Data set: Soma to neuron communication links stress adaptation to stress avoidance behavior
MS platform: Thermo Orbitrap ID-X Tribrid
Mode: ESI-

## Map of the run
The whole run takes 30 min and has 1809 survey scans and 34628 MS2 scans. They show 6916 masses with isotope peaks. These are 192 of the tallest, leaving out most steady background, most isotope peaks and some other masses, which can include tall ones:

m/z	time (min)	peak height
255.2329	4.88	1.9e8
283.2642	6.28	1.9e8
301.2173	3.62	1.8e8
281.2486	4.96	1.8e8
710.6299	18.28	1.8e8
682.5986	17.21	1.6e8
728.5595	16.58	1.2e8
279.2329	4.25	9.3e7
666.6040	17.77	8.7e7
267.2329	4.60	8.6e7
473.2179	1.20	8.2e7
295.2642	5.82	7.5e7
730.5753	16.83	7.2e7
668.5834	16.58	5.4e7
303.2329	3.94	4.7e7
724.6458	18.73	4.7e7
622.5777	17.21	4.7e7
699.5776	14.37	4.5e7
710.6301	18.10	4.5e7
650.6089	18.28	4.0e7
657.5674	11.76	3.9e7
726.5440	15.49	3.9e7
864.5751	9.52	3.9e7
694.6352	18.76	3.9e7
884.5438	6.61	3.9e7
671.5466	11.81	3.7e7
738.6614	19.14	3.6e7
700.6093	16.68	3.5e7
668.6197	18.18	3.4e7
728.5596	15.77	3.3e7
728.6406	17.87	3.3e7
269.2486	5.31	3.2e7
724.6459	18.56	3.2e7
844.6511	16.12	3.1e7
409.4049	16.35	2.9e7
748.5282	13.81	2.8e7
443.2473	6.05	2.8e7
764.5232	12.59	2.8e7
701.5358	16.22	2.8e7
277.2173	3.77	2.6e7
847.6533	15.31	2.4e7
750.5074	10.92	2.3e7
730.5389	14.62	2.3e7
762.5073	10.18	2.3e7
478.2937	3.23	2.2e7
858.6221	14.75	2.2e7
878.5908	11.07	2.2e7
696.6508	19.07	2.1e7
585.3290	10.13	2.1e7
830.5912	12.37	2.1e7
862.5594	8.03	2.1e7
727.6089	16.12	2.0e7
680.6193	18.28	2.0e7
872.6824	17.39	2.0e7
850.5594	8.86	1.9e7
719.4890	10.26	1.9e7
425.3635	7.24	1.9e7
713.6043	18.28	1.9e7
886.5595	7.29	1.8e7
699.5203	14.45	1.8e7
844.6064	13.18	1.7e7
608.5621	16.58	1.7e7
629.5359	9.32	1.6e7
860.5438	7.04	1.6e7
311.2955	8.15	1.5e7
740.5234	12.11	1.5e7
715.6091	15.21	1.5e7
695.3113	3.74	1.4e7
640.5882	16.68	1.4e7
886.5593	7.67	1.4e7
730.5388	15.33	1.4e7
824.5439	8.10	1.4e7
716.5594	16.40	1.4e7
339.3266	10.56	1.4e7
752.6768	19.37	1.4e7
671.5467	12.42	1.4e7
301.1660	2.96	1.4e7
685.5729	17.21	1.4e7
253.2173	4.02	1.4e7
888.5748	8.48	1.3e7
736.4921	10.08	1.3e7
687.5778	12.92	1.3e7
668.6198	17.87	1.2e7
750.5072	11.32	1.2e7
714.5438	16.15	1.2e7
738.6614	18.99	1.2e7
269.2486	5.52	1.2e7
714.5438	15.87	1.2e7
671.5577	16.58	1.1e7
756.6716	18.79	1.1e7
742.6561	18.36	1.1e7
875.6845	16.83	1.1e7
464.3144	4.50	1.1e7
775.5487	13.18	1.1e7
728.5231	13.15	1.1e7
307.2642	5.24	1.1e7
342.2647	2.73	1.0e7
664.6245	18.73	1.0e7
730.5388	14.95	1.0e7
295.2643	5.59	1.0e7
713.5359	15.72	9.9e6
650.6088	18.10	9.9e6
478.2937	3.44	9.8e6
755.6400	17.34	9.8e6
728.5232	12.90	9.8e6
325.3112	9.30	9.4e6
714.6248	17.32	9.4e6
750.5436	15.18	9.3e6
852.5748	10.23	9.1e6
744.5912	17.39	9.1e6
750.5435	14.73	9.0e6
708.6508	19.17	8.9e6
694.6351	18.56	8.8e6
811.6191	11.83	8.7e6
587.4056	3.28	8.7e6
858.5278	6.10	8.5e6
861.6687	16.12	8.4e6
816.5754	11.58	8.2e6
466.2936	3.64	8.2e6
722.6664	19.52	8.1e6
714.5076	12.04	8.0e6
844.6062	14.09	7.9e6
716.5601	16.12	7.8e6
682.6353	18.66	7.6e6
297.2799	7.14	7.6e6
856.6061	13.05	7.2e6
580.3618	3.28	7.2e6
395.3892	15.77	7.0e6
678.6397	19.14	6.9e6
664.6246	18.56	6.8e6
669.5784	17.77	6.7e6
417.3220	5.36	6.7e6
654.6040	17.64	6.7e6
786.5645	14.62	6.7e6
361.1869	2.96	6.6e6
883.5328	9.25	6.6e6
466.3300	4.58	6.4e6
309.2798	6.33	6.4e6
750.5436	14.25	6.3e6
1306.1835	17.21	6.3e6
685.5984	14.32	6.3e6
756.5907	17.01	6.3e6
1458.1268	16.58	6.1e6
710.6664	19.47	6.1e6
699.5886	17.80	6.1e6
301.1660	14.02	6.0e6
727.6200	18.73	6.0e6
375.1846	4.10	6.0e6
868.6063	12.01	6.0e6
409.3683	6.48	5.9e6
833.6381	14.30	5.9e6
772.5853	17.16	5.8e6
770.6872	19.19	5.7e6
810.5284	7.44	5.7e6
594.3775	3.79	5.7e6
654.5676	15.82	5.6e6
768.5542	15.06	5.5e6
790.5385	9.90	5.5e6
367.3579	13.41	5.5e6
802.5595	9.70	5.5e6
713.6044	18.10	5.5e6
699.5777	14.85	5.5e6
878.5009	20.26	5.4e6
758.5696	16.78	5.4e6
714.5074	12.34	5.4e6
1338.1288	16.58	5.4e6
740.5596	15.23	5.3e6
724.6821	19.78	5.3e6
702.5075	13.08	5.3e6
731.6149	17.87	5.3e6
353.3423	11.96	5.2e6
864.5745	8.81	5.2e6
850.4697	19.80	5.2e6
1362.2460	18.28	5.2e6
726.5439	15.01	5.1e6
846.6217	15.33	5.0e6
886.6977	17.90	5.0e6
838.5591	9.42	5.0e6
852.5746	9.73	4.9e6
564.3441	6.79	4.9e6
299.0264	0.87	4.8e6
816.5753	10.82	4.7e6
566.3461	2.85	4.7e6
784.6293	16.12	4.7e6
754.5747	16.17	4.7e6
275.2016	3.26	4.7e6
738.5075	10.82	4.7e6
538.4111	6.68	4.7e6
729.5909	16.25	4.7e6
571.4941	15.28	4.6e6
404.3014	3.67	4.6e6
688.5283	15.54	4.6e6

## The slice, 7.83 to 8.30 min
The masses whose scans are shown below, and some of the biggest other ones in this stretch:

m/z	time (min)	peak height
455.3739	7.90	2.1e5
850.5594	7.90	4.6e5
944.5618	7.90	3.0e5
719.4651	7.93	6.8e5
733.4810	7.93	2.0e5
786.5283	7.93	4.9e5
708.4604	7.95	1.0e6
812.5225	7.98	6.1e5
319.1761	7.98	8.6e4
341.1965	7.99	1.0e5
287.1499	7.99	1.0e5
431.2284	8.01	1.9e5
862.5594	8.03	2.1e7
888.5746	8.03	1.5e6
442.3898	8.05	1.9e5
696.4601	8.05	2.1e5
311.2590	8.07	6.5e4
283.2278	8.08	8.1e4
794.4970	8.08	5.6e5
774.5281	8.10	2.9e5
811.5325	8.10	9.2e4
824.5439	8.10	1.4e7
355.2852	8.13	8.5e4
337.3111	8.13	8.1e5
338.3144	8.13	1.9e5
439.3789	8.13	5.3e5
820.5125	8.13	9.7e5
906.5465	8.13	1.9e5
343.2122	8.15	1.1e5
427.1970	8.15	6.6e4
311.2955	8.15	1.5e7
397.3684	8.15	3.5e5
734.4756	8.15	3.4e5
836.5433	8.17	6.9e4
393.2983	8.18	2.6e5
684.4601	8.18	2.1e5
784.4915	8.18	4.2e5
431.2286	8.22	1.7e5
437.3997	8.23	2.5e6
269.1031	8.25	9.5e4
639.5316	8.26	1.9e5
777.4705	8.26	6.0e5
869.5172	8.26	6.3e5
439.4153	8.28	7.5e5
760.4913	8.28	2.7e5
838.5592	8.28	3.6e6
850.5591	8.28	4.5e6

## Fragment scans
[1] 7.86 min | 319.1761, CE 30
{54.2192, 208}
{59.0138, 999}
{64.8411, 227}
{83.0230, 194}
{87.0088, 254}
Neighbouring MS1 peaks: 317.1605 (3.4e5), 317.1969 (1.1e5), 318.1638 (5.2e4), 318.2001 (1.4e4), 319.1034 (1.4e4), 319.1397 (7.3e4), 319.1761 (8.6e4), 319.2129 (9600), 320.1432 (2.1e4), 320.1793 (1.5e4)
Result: Ion formula probably C15H27O7-. The spectrum may be mixed.
Assigned peaks: 59.0138 C2H3O2-; 87.0088 C3H3O3-

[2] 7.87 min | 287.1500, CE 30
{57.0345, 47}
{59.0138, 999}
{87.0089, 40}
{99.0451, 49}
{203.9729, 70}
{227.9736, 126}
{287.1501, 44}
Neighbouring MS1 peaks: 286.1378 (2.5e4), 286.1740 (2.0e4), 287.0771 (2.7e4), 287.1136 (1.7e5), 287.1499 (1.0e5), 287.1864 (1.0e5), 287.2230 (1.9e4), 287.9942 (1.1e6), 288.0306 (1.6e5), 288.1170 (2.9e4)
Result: Ion formula probably C14H23O6-. The spectrum may be mixed.
Assigned peaks: 57.0345 C3H5O-; 59.0138 C2H3O2-; 87.0089 C3H3O3-; 99.0451 C5H7O2-; 287.1501 precursor

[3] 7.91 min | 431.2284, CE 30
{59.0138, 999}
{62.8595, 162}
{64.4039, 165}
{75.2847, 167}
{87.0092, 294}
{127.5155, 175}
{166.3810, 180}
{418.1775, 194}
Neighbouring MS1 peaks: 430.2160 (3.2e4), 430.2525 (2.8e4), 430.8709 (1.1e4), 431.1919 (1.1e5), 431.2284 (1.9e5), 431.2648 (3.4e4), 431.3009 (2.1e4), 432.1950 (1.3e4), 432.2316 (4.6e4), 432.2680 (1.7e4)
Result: Ion formula probably C21H35O9-. The spectrum may be mixed.
Assigned peaks: 59.0138 C2H3O2-; 87.0092 C3H3O3-

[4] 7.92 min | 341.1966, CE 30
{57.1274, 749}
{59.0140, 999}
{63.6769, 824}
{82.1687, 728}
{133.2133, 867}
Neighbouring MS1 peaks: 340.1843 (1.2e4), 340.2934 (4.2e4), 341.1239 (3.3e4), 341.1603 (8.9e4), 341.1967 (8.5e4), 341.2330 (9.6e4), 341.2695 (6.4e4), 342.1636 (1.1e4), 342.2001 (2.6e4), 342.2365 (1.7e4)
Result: Ion formula C18H29O6-; adduct and structure open. This scan alone may not settle the call. The spectrum may be mixed.

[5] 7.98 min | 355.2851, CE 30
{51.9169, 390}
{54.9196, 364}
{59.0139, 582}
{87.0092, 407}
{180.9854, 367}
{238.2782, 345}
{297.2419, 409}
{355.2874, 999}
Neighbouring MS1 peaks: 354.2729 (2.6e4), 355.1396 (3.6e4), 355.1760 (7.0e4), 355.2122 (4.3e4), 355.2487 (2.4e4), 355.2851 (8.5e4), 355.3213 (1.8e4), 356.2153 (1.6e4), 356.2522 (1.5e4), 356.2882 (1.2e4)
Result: Ion formula probably C21H39O4-. The spectrum may be mixed.

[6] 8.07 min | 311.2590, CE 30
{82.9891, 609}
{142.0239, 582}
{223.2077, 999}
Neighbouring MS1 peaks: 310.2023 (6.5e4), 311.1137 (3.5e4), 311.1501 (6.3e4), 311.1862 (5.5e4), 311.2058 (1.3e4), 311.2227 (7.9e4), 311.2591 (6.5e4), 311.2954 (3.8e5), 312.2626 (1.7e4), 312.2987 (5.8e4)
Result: Ion formula probably C19H35O3-. The spectrum may be mixed.

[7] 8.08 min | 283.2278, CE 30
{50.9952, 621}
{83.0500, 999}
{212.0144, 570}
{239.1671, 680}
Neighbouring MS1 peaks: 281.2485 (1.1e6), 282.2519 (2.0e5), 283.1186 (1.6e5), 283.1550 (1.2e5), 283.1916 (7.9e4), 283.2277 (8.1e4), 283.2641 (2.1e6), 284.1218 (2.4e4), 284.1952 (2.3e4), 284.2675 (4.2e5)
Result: Ion formula probably C17H31O3-. The spectrum may be mixed.

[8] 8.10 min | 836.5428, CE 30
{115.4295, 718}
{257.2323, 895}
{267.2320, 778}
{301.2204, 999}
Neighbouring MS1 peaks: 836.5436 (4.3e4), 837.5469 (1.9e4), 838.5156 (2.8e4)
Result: Ion formula probably C46H79NO10P-. This scan alone may not settle the call.

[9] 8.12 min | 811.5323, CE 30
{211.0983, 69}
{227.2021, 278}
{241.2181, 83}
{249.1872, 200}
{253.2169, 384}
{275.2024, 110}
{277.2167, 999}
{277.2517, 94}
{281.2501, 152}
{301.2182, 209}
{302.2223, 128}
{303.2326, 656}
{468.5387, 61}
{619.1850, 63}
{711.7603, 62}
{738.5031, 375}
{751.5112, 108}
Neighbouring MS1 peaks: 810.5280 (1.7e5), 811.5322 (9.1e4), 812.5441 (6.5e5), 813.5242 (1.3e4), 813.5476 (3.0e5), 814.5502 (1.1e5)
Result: Ion formula probably C44H77NO10P-.

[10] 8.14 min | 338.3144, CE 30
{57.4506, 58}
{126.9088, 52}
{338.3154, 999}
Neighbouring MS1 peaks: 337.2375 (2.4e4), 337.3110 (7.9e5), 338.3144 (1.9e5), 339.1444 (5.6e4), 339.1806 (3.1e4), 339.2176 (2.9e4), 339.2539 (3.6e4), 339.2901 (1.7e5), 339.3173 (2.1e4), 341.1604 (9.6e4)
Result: Ion formula C22H41O2-; adduct and structure open. What was isolated is the M+1 isotope of that ion.

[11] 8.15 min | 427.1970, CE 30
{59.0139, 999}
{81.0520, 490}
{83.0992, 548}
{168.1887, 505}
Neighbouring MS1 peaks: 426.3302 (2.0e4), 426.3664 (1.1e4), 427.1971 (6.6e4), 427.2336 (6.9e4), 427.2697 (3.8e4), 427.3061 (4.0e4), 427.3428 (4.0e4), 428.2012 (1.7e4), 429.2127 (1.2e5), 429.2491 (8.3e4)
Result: Ion formula probably C21H31O9-. Another ion of the same compound would help confirm this. The spectrum may be mixed.
Assigned peaks: 59.0139 C2H3O2-

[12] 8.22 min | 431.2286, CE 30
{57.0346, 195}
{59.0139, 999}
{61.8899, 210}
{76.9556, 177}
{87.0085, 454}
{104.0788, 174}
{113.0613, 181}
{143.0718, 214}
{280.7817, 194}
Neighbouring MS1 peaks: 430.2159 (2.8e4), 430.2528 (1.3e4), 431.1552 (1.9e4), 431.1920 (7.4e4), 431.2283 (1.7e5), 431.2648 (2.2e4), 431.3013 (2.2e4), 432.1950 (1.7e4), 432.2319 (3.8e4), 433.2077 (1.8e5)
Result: Ion formula C21H35O9-; adduct and structure open.
Assigned peaks: 57.0346 C3H5O-; 59.0139 C2H3O2-; 87.0085 C3H3O3-; 113.0613 C6H9O2-; 143.0718 C7H11O3-

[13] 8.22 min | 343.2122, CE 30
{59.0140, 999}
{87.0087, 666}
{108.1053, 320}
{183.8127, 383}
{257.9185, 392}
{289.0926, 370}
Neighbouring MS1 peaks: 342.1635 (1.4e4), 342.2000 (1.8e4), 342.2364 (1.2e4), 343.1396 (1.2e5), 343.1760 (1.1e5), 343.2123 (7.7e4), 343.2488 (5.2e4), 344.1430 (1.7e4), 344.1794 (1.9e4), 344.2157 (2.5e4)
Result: Ion formula probably C18H31O6-. The spectrum may be mixed.
Assigned peaks: 59.0140 C2H3O2-; 87.0087 C3H3O3-

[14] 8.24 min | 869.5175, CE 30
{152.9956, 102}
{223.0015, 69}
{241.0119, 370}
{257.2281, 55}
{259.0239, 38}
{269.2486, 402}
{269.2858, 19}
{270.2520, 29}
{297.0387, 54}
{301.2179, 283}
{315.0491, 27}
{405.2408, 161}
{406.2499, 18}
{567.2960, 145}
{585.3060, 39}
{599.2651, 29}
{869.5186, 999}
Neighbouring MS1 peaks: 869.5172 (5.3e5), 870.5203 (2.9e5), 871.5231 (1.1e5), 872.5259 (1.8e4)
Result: Fragments are those of a phosphatidylinositol. Mass fits PI 17:0_20:5, C46H79O13P, as [M-H]-.
Assigned peaks: 152.9956 C3H6O5P-; 223.0015 C6H8O7P-; 241.0119 C6H10O8P-; 257.2281 C19H29-; 259.0239 C13H7O6-; 269.2486 C17H33O2-; 269.2858 C18H37O-; 297.0387 C9H14O9P-; 301.2179 C20H29O2-; 315.0491 C9H16O10P-; 405.2408 C20H38O6P-; 585.3060 C26H50O12P-; 869.5186 precursor

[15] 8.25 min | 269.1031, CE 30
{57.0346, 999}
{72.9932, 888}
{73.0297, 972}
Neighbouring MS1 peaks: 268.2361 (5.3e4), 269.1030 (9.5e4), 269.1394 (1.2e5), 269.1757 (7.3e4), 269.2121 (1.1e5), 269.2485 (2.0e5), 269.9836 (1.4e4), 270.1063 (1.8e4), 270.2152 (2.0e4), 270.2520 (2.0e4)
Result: Ion formula C13H17O6-; adduct and structure open.
Assigned peaks: 57.0346 C3H5O-; 72.9932 C2HO3-; 73.0297 C3H5O2-

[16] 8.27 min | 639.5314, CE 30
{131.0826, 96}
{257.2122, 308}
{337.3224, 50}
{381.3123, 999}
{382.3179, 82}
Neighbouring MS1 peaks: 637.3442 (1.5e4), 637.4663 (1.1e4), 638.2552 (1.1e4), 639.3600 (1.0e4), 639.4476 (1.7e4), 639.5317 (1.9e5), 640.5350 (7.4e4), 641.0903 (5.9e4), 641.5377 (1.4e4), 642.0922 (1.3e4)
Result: Ion formula probably C37H71N2O6-. Likely class: Carboxylic acids and derivatives.
Assigned peaks: 131.0826 C5H11N2O2-; 257.2122 C15H29O3-; 337.3224 C21H41N2O-; 381.3123 C22H41N2O3-

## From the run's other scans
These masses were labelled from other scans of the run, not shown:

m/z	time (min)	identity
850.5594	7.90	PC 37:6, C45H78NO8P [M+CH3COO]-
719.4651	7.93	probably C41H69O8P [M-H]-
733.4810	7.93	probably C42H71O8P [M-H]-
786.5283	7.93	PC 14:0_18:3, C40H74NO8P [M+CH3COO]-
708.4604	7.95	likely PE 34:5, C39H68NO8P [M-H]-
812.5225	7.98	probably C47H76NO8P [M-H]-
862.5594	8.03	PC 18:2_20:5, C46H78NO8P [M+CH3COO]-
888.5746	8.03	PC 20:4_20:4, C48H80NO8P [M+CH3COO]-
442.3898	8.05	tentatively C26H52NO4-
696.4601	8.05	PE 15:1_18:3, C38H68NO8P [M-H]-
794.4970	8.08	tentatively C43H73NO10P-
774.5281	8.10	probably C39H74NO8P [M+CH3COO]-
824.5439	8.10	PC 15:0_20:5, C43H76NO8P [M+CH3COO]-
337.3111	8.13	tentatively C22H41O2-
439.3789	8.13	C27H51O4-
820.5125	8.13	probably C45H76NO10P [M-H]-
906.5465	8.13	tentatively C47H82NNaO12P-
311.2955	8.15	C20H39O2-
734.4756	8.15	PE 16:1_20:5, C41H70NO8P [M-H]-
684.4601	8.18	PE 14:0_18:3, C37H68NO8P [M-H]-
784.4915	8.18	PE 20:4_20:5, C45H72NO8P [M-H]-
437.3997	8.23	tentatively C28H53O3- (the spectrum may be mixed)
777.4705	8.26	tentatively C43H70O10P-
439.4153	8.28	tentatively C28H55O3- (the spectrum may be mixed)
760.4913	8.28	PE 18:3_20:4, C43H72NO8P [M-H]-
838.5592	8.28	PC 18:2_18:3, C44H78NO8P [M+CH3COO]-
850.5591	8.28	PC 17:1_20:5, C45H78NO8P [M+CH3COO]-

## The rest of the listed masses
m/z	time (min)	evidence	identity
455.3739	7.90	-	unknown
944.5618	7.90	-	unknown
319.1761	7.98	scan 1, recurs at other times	tentatively C15H27O7- (the spectrum may be mixed) (perhaps background, or a peak's tail)
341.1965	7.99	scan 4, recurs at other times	probably C18H29O6- (the spectrum may be mixed) (perhaps background, or a peak's tail)
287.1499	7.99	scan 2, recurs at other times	tentatively C14H23O6- (the spectrum may be mixed) (perhaps background, or a peak's tail)
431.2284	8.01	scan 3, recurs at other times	tentatively C21H35O9- (the spectrum may be mixed) (perhaps background, or a peak's tail)
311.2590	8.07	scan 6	tentatively C19H35O3- (the spectrum may be mixed)
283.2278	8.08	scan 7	tentatively C17H31O3- (the spectrum may be mixed)
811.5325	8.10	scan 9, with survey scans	probably an isotope peak of 810.5282
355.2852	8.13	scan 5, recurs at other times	tentatively C21H39O4- (the spectrum may be mixed) (perhaps background, or a peak's tail)
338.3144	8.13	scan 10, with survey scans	probably an isotope peak of 337.3111
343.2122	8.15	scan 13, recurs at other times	tentatively C18H31O6- (the spectrum may be mixed) (perhaps background, or a peak's tail)
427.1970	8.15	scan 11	tentatively C21H31O9- (the spectrum may be mixed)
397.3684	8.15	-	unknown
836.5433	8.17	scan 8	tentatively C46H79NO10P-
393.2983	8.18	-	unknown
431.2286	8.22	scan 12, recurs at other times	C21H35O9- (perhaps background, or a peak's tail)
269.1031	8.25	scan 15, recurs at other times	C13H17O6- (perhaps background, or a peak's tail)
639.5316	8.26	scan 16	tentatively C37H71N2O6-
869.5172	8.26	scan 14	PI 17:0_20:5, C46H79O13P [M-H]-